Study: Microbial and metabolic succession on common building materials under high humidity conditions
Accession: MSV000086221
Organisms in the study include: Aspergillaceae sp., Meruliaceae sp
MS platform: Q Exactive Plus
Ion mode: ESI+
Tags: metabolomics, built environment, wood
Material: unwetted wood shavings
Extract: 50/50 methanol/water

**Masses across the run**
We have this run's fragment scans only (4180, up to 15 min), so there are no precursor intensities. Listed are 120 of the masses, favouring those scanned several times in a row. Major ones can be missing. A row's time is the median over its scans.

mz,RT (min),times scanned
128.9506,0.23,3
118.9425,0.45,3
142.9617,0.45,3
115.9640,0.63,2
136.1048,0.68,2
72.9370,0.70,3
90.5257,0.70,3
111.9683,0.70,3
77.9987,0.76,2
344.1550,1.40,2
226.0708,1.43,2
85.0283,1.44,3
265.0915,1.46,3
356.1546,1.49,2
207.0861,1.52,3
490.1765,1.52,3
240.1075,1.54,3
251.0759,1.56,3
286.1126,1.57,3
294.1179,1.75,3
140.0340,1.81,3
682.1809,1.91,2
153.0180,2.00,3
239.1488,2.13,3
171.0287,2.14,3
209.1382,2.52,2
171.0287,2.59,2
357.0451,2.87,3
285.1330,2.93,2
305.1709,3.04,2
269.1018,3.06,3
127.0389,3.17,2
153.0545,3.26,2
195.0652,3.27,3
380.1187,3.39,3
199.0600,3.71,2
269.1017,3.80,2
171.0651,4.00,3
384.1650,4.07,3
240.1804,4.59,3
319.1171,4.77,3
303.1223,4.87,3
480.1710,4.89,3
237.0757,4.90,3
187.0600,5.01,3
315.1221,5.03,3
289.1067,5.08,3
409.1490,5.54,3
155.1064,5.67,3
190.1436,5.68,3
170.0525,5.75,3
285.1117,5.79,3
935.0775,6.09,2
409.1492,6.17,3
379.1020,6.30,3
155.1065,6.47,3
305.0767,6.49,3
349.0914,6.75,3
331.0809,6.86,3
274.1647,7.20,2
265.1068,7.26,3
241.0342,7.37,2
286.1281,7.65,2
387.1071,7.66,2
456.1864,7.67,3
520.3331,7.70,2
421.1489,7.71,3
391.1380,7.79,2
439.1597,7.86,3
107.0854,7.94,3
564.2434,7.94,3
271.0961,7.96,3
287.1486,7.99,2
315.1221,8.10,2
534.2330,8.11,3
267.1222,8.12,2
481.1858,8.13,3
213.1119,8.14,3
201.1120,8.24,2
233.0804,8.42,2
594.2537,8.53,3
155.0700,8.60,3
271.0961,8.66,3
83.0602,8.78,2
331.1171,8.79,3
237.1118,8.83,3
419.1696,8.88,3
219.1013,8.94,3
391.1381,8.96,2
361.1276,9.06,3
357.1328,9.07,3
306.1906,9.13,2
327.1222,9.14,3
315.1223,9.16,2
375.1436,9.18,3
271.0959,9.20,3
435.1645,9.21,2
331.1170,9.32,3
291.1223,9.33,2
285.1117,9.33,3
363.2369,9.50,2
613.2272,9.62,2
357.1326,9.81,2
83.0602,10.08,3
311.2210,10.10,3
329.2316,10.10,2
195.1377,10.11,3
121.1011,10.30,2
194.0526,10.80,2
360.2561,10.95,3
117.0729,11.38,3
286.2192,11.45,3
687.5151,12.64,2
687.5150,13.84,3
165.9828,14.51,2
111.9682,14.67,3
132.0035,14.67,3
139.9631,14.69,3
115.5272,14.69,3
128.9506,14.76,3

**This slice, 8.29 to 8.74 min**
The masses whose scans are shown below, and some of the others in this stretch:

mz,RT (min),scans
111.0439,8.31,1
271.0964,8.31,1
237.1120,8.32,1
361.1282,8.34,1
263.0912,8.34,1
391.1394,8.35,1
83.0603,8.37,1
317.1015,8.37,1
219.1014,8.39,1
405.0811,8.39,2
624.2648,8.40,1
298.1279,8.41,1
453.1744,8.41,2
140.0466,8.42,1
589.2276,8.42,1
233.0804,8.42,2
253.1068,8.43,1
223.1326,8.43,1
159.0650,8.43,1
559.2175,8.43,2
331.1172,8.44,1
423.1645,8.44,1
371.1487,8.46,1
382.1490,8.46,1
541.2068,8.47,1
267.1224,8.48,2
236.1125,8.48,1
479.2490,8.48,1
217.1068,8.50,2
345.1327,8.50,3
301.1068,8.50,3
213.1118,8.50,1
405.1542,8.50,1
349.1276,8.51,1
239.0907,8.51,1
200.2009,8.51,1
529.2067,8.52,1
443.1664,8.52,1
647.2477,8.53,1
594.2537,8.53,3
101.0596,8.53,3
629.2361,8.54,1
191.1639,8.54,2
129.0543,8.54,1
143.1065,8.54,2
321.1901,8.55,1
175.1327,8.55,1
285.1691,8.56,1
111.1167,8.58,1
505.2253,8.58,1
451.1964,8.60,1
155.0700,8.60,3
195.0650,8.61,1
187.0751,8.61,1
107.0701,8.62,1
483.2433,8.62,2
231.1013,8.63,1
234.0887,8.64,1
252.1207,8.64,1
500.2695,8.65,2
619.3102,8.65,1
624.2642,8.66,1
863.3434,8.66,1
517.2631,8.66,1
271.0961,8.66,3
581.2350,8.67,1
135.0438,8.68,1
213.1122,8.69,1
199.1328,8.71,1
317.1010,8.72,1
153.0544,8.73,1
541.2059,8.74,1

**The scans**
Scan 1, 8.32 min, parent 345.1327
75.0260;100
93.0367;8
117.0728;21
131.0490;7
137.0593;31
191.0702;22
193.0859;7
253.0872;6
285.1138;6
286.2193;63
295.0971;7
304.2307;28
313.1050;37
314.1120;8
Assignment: Tentative composition C19H21O6+. This ion alone may not settle the call. Much of the strong signal is not assigned to this ion.

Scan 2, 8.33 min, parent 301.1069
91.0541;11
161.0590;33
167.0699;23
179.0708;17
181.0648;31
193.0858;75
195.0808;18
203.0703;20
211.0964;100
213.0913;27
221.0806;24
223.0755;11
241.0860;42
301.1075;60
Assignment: Tentative composition C17H17O5+.
Annotated peaks: 91.0541 = C7H7+; 161.0590 = C10H9O2+; 167.0699 = C9H11O3+; 179.0708 = C10H11O3+; 181.0648 = C13H9O+; 193.0858 = C11H13O3+; 195.0808 = C14H11O+; 203.0703 = C12H11O3+; 213.0913 = C14H13O2+; 221.0806 = C12H13O4+; 223.0755 = C15H11O2+; 241.0860 = C15H13O3+; 301.1075 = C17H17O5+ (precursor)
Possible structures for C17H16O5 [M+H]+ (probability): 0.14 COc1cc(C=Cc2cc(C=O)c(O)c(OC)c2)ccc1O; 0.04 COc1cc(C=C(C=O)c2ccc(O)cc2)cc(OC)c1O (in silico); 0.03 COc1cc(C=Cc2cc(C=O)cc(OC)c2O)ccc1O (in silico); 0.79 something else

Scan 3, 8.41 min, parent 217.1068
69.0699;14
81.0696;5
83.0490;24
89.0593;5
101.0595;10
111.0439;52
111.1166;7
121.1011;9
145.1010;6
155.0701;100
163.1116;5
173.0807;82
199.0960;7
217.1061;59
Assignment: Tentatively Lactone G (AA-DEG), O=C1CCCCC(=O)OCCOCCO1 or a related isomer (C10H16O5, [M+H]+).
Annotated peaks: 69.0699 = C5H9+; 81.0696 = C6H9+; 83.0490 = C5H7O+; 89.0593 = C4H9O2+; 101.0595 = C5H9O2+; 111.0439 = C6H7O2+; 111.1166 = C8H15+; 121.1011 = C9H13+; 155.0701 = C8H11O3+; 173.0807 = C8H13O4+; 199.0960 = C10H15O4+; 217.1061 = C10H17O5+ (precursor)
Possible structures (probability): 0.46 Lactone G (AA-DEG), O=C1CCCCC(=O)OCCOCCO1 as [M+H]+; 0.07 bis(2-hydroxyethyl) hexanedioate, O=C(CCCCC(=O)OCCO)OCCO as [M+H-H2O]+; 0.06 6-[2-(2-hydroxyethoxy)ethoxy]-6-oxohexanoic acid, O=C(O)CCCCC(=O)OCCOCCO as [M+H-H2O]+; 0.41 something else

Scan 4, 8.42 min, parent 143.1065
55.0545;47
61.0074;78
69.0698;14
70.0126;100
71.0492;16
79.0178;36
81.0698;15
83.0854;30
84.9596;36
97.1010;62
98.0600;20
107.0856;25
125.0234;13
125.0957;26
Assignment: C8H15O2+; most likely C8H14O2 as [M+H]+. No structure assigned.

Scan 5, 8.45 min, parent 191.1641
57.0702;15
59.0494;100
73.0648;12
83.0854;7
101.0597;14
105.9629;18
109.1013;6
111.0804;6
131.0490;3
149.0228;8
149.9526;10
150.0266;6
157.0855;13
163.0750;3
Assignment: C10H23O3+; most likely C10H22O3 as [M+H]+. No structure assigned.
Annotated peaks: 57.0702 = C4H9+; 59.0494 = C3H7O+; 73.0648 = C4H9O+; 83.0854 = C6H11+; 101.0597 = C5H9O2+; 109.1013 = C8H13+; 111.0804 = C7H11O+
Possible structures for C10H22O3 [M+H]+ (probability): 0.20 1-(1-butoxypropan-2-yloxy)propan-2-ol, CCCCOCC(C)OCC(C)O; 0.04 2-(2-butoxypropoxy)propan-1-ol, CCCCOC(C)COC(C)CO; 0.76 something else

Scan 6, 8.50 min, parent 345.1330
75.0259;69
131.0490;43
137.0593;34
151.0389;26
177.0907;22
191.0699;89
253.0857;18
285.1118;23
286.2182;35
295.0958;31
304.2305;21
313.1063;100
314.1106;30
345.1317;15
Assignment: Tentative composition C19H21O6+. This ion alone may not settle the call.
Annotated peaks: 131.0490 = C9H7O+; 137.0593 = C8H9O2+; 151.0389 = C8H7O3+; 177.0907 = C11H13O2+; 191.0699 = C11H11O3+; 253.0857 = C16H13O3+; 285.1118 = C17H17O4+; 295.0958 = C18H15O4+; 313.1063 = C18H17O5+; 345.1317 = C19H21O6+ (precursor)

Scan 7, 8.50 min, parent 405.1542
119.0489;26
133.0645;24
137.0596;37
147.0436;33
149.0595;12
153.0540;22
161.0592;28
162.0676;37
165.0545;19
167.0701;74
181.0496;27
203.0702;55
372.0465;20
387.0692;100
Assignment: Composition C21H25O8+; not identified further.
Annotated peaks: 119.0489 = C8H7O+; 133.0645 = C9H9O+; 137.0596 = C8H9O2+; 147.0436 = C9H7O2+; 149.0595 = C9H9O2+; 153.0540 = C8H9O3+; 161.0592 = C10H9O2+; 162.0676 = C10H10O2+•; 165.0545 = C9H9O3+; 167.0701 = C9H11O3+; 181.0496 = C9H9O4+; 203.0702 = C12H11O3+

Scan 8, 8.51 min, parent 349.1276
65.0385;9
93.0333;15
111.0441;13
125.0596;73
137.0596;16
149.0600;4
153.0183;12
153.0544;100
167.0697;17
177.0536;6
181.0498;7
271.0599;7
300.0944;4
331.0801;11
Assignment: C18H21O7+; most likely C18H20O7 as [M+H]+. No structure assigned.
Annotated peaks: 65.0385 = C5H5+; 93.0333 = C6H5O+; 111.0441 = C6H7O2+; 125.0596 = C7H9O2+; 137.0596 = C8H9O2+; 149.0600 = C9H9O2+; 153.0183 = C7H5O4+; 153.0544 = C8H9O3+; 167.0697 = C9H11O3+; 177.0536 = C10H9O3+; 181.0498 = C9H9O4+; 271.0599 = C15H11O5+
Possible structures for C18H20O7 [M+H]+ (probability): 0.16 COc1cc(C(O)C(CO)Oc2ccc(C=O)cc2OC)ccc1O; 0.05 COc1cc(C2Oc3cc(CO)cc(OC)c3OC2CO)ccc1O; 0.79 something else

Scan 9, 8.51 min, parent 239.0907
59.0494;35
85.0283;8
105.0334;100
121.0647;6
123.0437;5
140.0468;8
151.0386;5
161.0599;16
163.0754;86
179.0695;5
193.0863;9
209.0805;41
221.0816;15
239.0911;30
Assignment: Tentative composition C12H15O5+.
Annotated peaks: 59.0494 = C3H7O+; 85.0283 = C4H5O2+; 105.0334 = C7H5O+; 121.0647 = C8H9O+; 123.0437 = C7H7O2+; 151.0386 = C8H7O3+; 161.0599 = C10H9O2+; 163.0754 = C10H11O2+; 179.0695 = C10H11O3+; 193.0863 = C11H13O3+; 209.0805 = C11H13O4+; 221.0816 = C12H13O4+; 239.0911 = C12H15O5+ (precursor)

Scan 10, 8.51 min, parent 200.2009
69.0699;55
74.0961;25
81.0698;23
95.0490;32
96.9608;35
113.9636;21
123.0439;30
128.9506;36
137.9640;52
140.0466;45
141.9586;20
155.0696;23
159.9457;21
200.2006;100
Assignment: Tentative composition C12H26NO+. Much of the strong signal is not assigned to this ion.

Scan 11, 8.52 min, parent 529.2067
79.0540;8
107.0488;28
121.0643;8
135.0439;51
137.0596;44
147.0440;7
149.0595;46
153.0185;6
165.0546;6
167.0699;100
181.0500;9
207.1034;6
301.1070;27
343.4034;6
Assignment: Composition C28H33O10+; not identified further.
Annotated peaks: 79.0540 = C6H7+; 107.0488 = C7H7O+; 121.0643 = C8H9O+; 135.0439 = C8H7O2+; 137.0596 = C8H9O2+; 147.0440 = C9H7O2+; 149.0595 = C9H9O2+; 153.0185 = C7H5O4+; 165.0546 = C9H9O3+; 167.0699 = C9H11O3+; 181.0500 = C9H9O4+; 301.1070 = C17H17O5+

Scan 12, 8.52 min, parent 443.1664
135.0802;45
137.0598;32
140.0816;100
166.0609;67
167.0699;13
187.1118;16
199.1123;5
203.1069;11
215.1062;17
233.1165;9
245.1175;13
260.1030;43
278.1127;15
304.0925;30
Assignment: Tentative composition C22H28NaO8+. A better scan would help confirm this.
Annotated peaks: 135.0802 = C9H11O+; 137.0598 = C8H9O2+; 167.0699 = C9H11O3+; 187.1118 = C13H15O+; 199.1123 = C14H15O+; 203.1069 = C13H15O2+; 215.1062 = C14H15O2+; 233.1165 = C14H17O3+; 245.1175 = C15H17O3+; 260.1030 = C15H16O4+•; 278.1127 = C13H19NaO5+•

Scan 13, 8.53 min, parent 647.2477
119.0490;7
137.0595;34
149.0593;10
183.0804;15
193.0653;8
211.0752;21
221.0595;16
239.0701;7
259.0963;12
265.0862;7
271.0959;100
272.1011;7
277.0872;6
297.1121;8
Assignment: Formula candidates: C36H39O11+, score 0.63. If right, neutral C36H38O11, [M+H]+. Under C36H39O11+: assigned ions: 297.1121 C18H17O4+, 271.0959 C16H15O4+, 265.0862 C17H13O3+, 259.0963 C15H15O4+, 239.0701 C15H11O3+, 221.0595 C15H9O2+, 211.0752 C14H11O2+, 193.0653 C14H9O+, 183.0804 C13H11O+, 149.0593 C9H9O2+, 137.0595 C8H9O2+, 119.0490 C8H7O+.

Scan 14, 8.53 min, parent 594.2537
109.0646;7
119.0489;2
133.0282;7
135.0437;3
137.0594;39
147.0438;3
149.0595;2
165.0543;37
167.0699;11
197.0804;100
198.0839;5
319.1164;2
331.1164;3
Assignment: C29H40NO12+; most likely C29H36O12 as [M+NH4]+. No structure assigned.
Annotated peaks: 109.0646 = C7H9O+; 133.0282 = C8H5O2+; 137.0594 = C8H9O2+; 165.0543 = C9H9O3+; 167.0699 = C9H11O3+; 197.0804 = C10H13O4+

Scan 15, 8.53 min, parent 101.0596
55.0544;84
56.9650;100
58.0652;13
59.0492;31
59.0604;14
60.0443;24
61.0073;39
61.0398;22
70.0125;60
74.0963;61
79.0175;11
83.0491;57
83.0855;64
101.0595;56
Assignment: C5H9O2+; most likely C5H8O2 as [M+H]+. No structure assigned.

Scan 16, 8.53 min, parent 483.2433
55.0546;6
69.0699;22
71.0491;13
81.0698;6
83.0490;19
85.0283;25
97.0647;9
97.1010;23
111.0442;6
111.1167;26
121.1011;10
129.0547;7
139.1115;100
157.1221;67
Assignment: Composition C21H39O12+; not identified further.
Annotated peaks: 55.0546 = C4H7+; 69.0699 = C5H9+; 71.0491 = C4H7O+; 81.0698 = C6H9+; 83.0490 = C5H7O+; 85.0283 = C4H5O2+; 97.0647 = C6H9O+; 97.1010 = C7H13+; 111.0442 = C6H7O2+; 111.1167 = C8H15+; 121.1011 = C9H13+; 129.0547 = C6H9O3+; 139.1115 = C9H15O+; 157.1221 = C9H17O2+

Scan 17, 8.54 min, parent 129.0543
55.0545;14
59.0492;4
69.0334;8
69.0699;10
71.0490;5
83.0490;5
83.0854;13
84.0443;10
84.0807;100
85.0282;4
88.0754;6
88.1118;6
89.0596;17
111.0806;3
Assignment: Neutral losses: C2H2O3 to 55.0545. By mass alone: 89.0596 C4H9O2+, 84.0443 C4H6NO+, 69.0699 C5H9+, 69.0334 C4H5O+, 55.0545 C4H7+. Possible markers: 89.0596 (polyethylene glycol unit).

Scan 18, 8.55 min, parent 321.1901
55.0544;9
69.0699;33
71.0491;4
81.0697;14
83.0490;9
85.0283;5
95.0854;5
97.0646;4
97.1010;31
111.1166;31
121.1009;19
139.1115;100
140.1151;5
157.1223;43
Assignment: C15H29O7+; most likely C15H28O7 as [M+H]+. No structure assigned.
Annotated peaks: 55.0544 = C4H7+; 69.0699 = C5H9+; 71.0491 = C4H7O+; 81.0697 = C6H9+; 83.0490 = C5H7O+; 85.0283 = C4H5O2+; 95.0854 = C7H11+; 97.1010 = C7H13+; 111.1166 = C8H15+; 121.1009 = C9H13+; 139.1115 = C9H15O+; 157.1223 = C9H17O2+

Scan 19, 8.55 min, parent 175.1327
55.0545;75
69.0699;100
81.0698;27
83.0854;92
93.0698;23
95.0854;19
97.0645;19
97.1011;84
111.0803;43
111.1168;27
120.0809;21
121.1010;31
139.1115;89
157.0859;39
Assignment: Level 3: related to the [M+H]+ ion of Allyl hexanoate, C=CCOC(=O)CCCCC, with +H2O (+18.0106 Da). Ion formula C9H19O3+. Suggests water added: a hydrated form, or a less dehydrated ion of the same compound. The scaffold is a hypothesis.
Annotated peaks: 55.0545 = C4H7+; 69.0699 = C5H9+; 81.0698 = C6H9+; 83.0854 = C6H11+; 93.0698 = C7H9+; 95.0854 = C7H11+; 97.0645 = C6H9O+; 97.1011 = C7H13+; 111.0803 = C7H11O+; 111.1168 = C8H15+; 121.1010 = C9H13+; 139.1115 = C9H15O+

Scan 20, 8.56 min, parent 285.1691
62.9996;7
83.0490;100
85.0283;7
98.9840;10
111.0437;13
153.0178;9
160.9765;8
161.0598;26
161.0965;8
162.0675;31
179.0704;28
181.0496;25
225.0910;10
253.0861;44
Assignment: Tentative composition C15H25O5+. Much of the strong signal is not assigned to this ion.

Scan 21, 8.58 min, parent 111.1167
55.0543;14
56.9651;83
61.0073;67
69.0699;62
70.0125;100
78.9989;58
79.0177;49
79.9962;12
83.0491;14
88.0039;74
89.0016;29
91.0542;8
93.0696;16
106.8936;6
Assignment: Tentative composition C8H15+. Possibly formed in the source. Much of the strong signal is not assigned to this ion.

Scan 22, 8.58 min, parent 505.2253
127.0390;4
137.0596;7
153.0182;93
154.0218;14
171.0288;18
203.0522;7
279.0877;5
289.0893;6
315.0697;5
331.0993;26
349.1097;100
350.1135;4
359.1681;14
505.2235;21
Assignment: C21H38NaO12+; most likely C21H38O12 as [M+Na]+. No structure assigned. This ion alone may not settle the call.
Annotated peaks: 137.0596 = C8H9O2+; 153.0182 = C7H5O4+; 171.0288 = C7H7O5+; 203.0522 = C6H12NaO6+; 289.0893 = C10H18NaO8+; 315.0697 = C11H16NaO9+; 331.0993 = C12H20NaO9+; 349.1097 = C12H22NaO10+; 359.1681 = C15H28NaO8+; 505.2235 = C21H38NaO12+ (precursor)

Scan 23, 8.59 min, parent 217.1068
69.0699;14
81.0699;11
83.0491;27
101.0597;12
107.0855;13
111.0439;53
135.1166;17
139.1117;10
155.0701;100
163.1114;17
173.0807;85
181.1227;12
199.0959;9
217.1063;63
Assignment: Tentatively Lactone G (AA-DEG), O=C1CCCCC(=O)OCCOCCO1 or a related isomer (C10H16O5, [M+H]+).
Annotated peaks: 69.0699 = C5H9+; 81.0699 = C6H9+; 83.0491 = C5H7O+; 101.0597 = C5H9O2+; 107.0855 = C8H11+; 111.0439 = C6H7O2+; 139.1117 = C9H15O+; 155.0701 = C8H11O3+; 173.0807 = C8H13O4+; 199.0959 = C10H15O4+; 217.1063 = C10H17O5+ (precursor)
Possible structures (probability): 0.45 Lactone G (AA-DEG), O=C1CCCCC(=O)OCCOCCO1 as [M+H]+; 0.07 bis(2-hydroxyethyl) hexanedioate, O=C(CCCCC(=O)OCCO)OCCO as [M+H-H2O]+; 0.06 6-[2-(2-hydroxyethoxy)ethoxy]-6-oxohexanoic acid, O=C(O)CCCCC(=O)OCCOCCO as [M+H-H2O]+; 0.42 something else

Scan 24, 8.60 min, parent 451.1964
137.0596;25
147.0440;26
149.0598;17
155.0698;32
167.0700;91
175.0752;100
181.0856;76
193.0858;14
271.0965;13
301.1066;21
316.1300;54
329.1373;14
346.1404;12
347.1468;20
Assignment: C23H31O9+; most likely C23H30O9 as [M+H]+. No structure assigned.
Annotated peaks: 137.0596 = C8H9O2+; 147.0440 = C9H7O2+; 149.0598 = C9H9O2+; 155.0698 = C8H11O3+; 167.0700 = C9H11O3+; 175.0752 = C11H11O2+; 181.0856 = C10H13O3+; 193.0858 = C11H13O3+; 271.0965 = C16H15O4+; 301.1066 = C17H17O5+; 316.1300 = C18H20O5+•; 329.1373 = C19H21O5+; 346.1404 = C19H22O6+•

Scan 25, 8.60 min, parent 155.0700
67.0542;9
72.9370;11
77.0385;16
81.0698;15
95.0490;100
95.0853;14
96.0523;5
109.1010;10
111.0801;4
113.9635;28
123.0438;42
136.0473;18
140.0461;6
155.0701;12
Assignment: Composition C8H11O3+; not identified further. Class: Phenols. Possibly formed in the source.
Annotated peaks: 67.0542 = C5H7+; 77.0385 = C6H5+; 81.0698 = C6H9+; 95.0490 = C6H7O+; 111.0801 = C7H11O+; 123.0438 = C7H7O2+; 155.0701 = C8H11O3+ (precursor)

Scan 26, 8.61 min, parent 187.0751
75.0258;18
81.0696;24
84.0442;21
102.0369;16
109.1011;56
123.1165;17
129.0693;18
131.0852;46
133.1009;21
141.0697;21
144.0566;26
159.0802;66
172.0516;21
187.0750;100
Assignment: Composition C12H11O2+; not identified further.

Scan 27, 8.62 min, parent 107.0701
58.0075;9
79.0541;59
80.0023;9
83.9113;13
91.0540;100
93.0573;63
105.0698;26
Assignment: Composition C4H11O3+; not identified further. A better scan would help confirm this. Much of the strong signal is not assigned to this ion.

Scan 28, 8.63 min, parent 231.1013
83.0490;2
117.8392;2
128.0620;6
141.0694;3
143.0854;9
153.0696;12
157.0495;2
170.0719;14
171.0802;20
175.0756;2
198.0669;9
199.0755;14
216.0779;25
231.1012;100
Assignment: Composition C14H15O3+; not identified further.
Annotated peaks: 83.0490 = C5H7O+; 128.0620 = C10H8+•; 141.0694 = C11H9+; 143.0854 = C11H11+; 153.0696 = C12H9+; 170.0719 = C12H10O+•; 171.0802 = C12H11O+; 175.0756 = C11H11O2+; 198.0669 = C13H10O2+•; 199.0755 = C13H11O2+; 216.0779 = C13H12O3+•; 231.1012 = C14H15O3+ (precursor)

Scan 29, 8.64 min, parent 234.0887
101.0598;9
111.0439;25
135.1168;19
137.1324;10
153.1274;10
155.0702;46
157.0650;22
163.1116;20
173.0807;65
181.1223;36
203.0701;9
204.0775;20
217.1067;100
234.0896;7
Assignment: Neutral losses: CH2O to 204.0775. By mass alone: 155.0702 C8H11O3+, 153.1274 C10H17O+, 111.0439 C6H7O2+, 101.0598 C5H9O2+.

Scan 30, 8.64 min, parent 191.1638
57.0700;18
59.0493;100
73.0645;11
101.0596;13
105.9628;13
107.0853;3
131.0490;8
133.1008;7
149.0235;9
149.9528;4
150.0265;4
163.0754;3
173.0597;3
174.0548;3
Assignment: C10H23O3+; most likely C10H22O3 as [M+H]+. No structure assigned.
Annotated peaks: 57.0700 = C4H9+; 59.0493 = C3H7O+; 73.0645 = C4H9O+; 101.0596 = C5H9O2+
Possible structures for C10H22O3 [M+H]+ (probability): 0.20 1-(1-butoxypropan-2-yloxy)propan-2-ol, CCCCOCC(C)OCC(C)O; 0.04 2-(2-butoxypropoxy)propan-1-ol, CCCCOC(C)COC(C)CO; 0.76 something else

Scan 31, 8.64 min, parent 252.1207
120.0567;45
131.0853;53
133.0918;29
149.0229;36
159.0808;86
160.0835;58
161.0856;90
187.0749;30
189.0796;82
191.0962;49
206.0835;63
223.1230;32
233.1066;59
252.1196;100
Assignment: Not annotated.

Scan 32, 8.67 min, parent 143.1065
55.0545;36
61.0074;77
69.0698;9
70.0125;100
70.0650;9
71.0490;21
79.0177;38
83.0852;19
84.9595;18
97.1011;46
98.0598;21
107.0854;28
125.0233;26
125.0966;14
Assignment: C8H15O2+; most likely C8H14O2 as [M+H]+. No structure assigned.

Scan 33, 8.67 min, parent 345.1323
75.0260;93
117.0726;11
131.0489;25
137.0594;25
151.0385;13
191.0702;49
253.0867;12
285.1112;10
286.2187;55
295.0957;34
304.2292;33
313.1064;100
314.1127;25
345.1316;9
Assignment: Tentative composition C19H21O6+. A better scan would help confirm this.
Annotated peaks: 131.0489 = C9H7O+; 137.0594 = C8H9O2+; 151.0385 = C8H7O3+; 191.0702 = C11H11O3+; 253.0867 = C16H13O3+; 285.1112 = C17H17O4+; 295.0957 = C18H15O4+; 313.1064 = C18H17O5+; 345.1316 = C19H21O6+ (precursor)

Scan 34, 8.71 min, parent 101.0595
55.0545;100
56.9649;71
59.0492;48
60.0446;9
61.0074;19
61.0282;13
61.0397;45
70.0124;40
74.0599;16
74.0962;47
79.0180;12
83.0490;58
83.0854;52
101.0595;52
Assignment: C5H9O2+; most likely C5H8O2 as [M+H]+. No structure assigned.

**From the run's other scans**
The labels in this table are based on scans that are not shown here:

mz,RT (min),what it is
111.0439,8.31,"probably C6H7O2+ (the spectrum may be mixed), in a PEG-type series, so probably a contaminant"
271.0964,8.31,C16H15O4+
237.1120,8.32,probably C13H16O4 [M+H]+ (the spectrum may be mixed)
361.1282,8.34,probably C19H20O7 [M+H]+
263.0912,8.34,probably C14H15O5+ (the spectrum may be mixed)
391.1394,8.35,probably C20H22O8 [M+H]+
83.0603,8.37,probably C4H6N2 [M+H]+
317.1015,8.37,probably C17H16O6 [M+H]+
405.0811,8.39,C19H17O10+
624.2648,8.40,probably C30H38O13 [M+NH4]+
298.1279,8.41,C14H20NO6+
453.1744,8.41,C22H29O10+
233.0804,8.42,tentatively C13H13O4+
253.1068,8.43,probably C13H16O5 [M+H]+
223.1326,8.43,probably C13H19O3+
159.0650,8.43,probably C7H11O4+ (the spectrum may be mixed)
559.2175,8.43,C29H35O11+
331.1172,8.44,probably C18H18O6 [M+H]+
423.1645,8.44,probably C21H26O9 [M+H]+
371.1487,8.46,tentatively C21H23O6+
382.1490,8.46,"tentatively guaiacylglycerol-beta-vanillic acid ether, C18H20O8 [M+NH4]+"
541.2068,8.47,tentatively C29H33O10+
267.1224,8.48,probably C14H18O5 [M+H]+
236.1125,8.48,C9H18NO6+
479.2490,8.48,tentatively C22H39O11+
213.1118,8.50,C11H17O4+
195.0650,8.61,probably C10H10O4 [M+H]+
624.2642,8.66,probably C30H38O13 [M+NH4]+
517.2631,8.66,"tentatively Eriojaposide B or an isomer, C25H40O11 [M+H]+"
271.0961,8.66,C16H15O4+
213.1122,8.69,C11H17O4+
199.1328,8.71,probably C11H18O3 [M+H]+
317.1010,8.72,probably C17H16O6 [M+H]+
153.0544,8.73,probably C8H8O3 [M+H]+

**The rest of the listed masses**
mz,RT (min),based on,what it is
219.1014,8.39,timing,probably [M+H-H2O]+ of the molecule that gives 237.1120 (C13H16O4)
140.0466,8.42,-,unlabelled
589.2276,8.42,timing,probably [M+H-H2O]+ of the molecule that gives 624.2648 (C30H38O13)
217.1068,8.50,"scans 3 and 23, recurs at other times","tentatively Lactone G (AA-DEG) or an isomer, C10H16O5 [M+H]+, usually a lab contaminant (perhaps background, or a peak's tail)"
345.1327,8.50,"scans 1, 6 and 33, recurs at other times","tentatively C19H21O6+ (the spectrum may be mixed) (perhaps background, or a peak's tail)"
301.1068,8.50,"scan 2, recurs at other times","tentatively C17H17O5+ (perhaps background, or a peak's tail)"
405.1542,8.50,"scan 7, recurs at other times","C21H25O8+ (perhaps background, or a peak's tail)"
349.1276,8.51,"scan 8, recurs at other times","probably C18H20O7 [M+H]+ (perhaps background, or a peak's tail)"
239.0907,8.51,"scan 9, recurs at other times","tentatively C12H15O5+ (perhaps background, or a peak's tail)"
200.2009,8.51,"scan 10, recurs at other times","tentatively C12H26NO+ (the spectrum may be mixed) (perhaps background, or a peak's tail)"
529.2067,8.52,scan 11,C28H33O10+
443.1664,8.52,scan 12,tentatively C22H28NaO8+
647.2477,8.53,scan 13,unlabelled
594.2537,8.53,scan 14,probably C29H36O12 [M+NH4]+
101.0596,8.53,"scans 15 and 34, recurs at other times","probably C5H8O2 [M+H]+ (perhaps background, or a peak's tail)"
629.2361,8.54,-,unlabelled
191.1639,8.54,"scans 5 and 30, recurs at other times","probably C10H22O3 [M+H]+ (perhaps background, or a peak's tail)"
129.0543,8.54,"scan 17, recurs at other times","unlabelled (perhaps background, or a peak's tail)"
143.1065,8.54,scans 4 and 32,probably C8H14O2 [M+H]+
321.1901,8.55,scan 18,probably C15H28O7 [M+H]+
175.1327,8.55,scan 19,C9H19O3+
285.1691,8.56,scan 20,tentatively C15H25O5+ (the spectrum may be mixed)
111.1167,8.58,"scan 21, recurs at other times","tentatively C8H15+ (the spectrum may be mixed) (perhaps background, or a peak's tail)"
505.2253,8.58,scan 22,probably C21H38O12 [M+Na]+
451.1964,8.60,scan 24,probably C23H30O9 [M+H]+
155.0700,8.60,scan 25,"C8H11O3+, in a PEG-type series, so probably a contaminant"
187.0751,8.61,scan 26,probably C12H11O2+
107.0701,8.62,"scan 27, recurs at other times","probably C4H11O3+ (the spectrum may be mixed) (perhaps background, or a peak's tail)"
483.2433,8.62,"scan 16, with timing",probably [M+H]+ of the molecule that gives 505.2253 (C21H38O12)
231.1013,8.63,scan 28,C14H15O3+
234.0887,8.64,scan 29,unlabelled
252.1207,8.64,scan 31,unlabelled
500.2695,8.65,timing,probably [M+NH4]+ of the molecule that gives 505.2253 (C21H38O12)
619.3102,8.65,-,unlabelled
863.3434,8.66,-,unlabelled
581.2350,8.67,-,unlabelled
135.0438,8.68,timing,probably [M+H-H2O]+ of the molecule that gives 153.0544 (C8H8O3)
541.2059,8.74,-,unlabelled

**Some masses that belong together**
- At 8.32 min, 2 masses probably come from one molecule, C13H16O4: 237.1120 [M+H]+ and 219.1014 [M+H-H2O]+.
- At 8.40 min, 2 masses probably come from one molecule, C30H38O13: 624.2648 [M+NH4]+ and 589.2276 [M+H-H2O]+.
- At 8.58 min, 3 masses probably come from one molecule, C21H38O12: 505.2253 [M+Na]+, 483.2433 [M+H]+ and 500.2695 [M+NH4]+.
- At 8.73 min, 2 masses probably come from one molecule, C8H8O3: 153.0544 [M+H]+ and 135.0438 [M+H-H2O]+.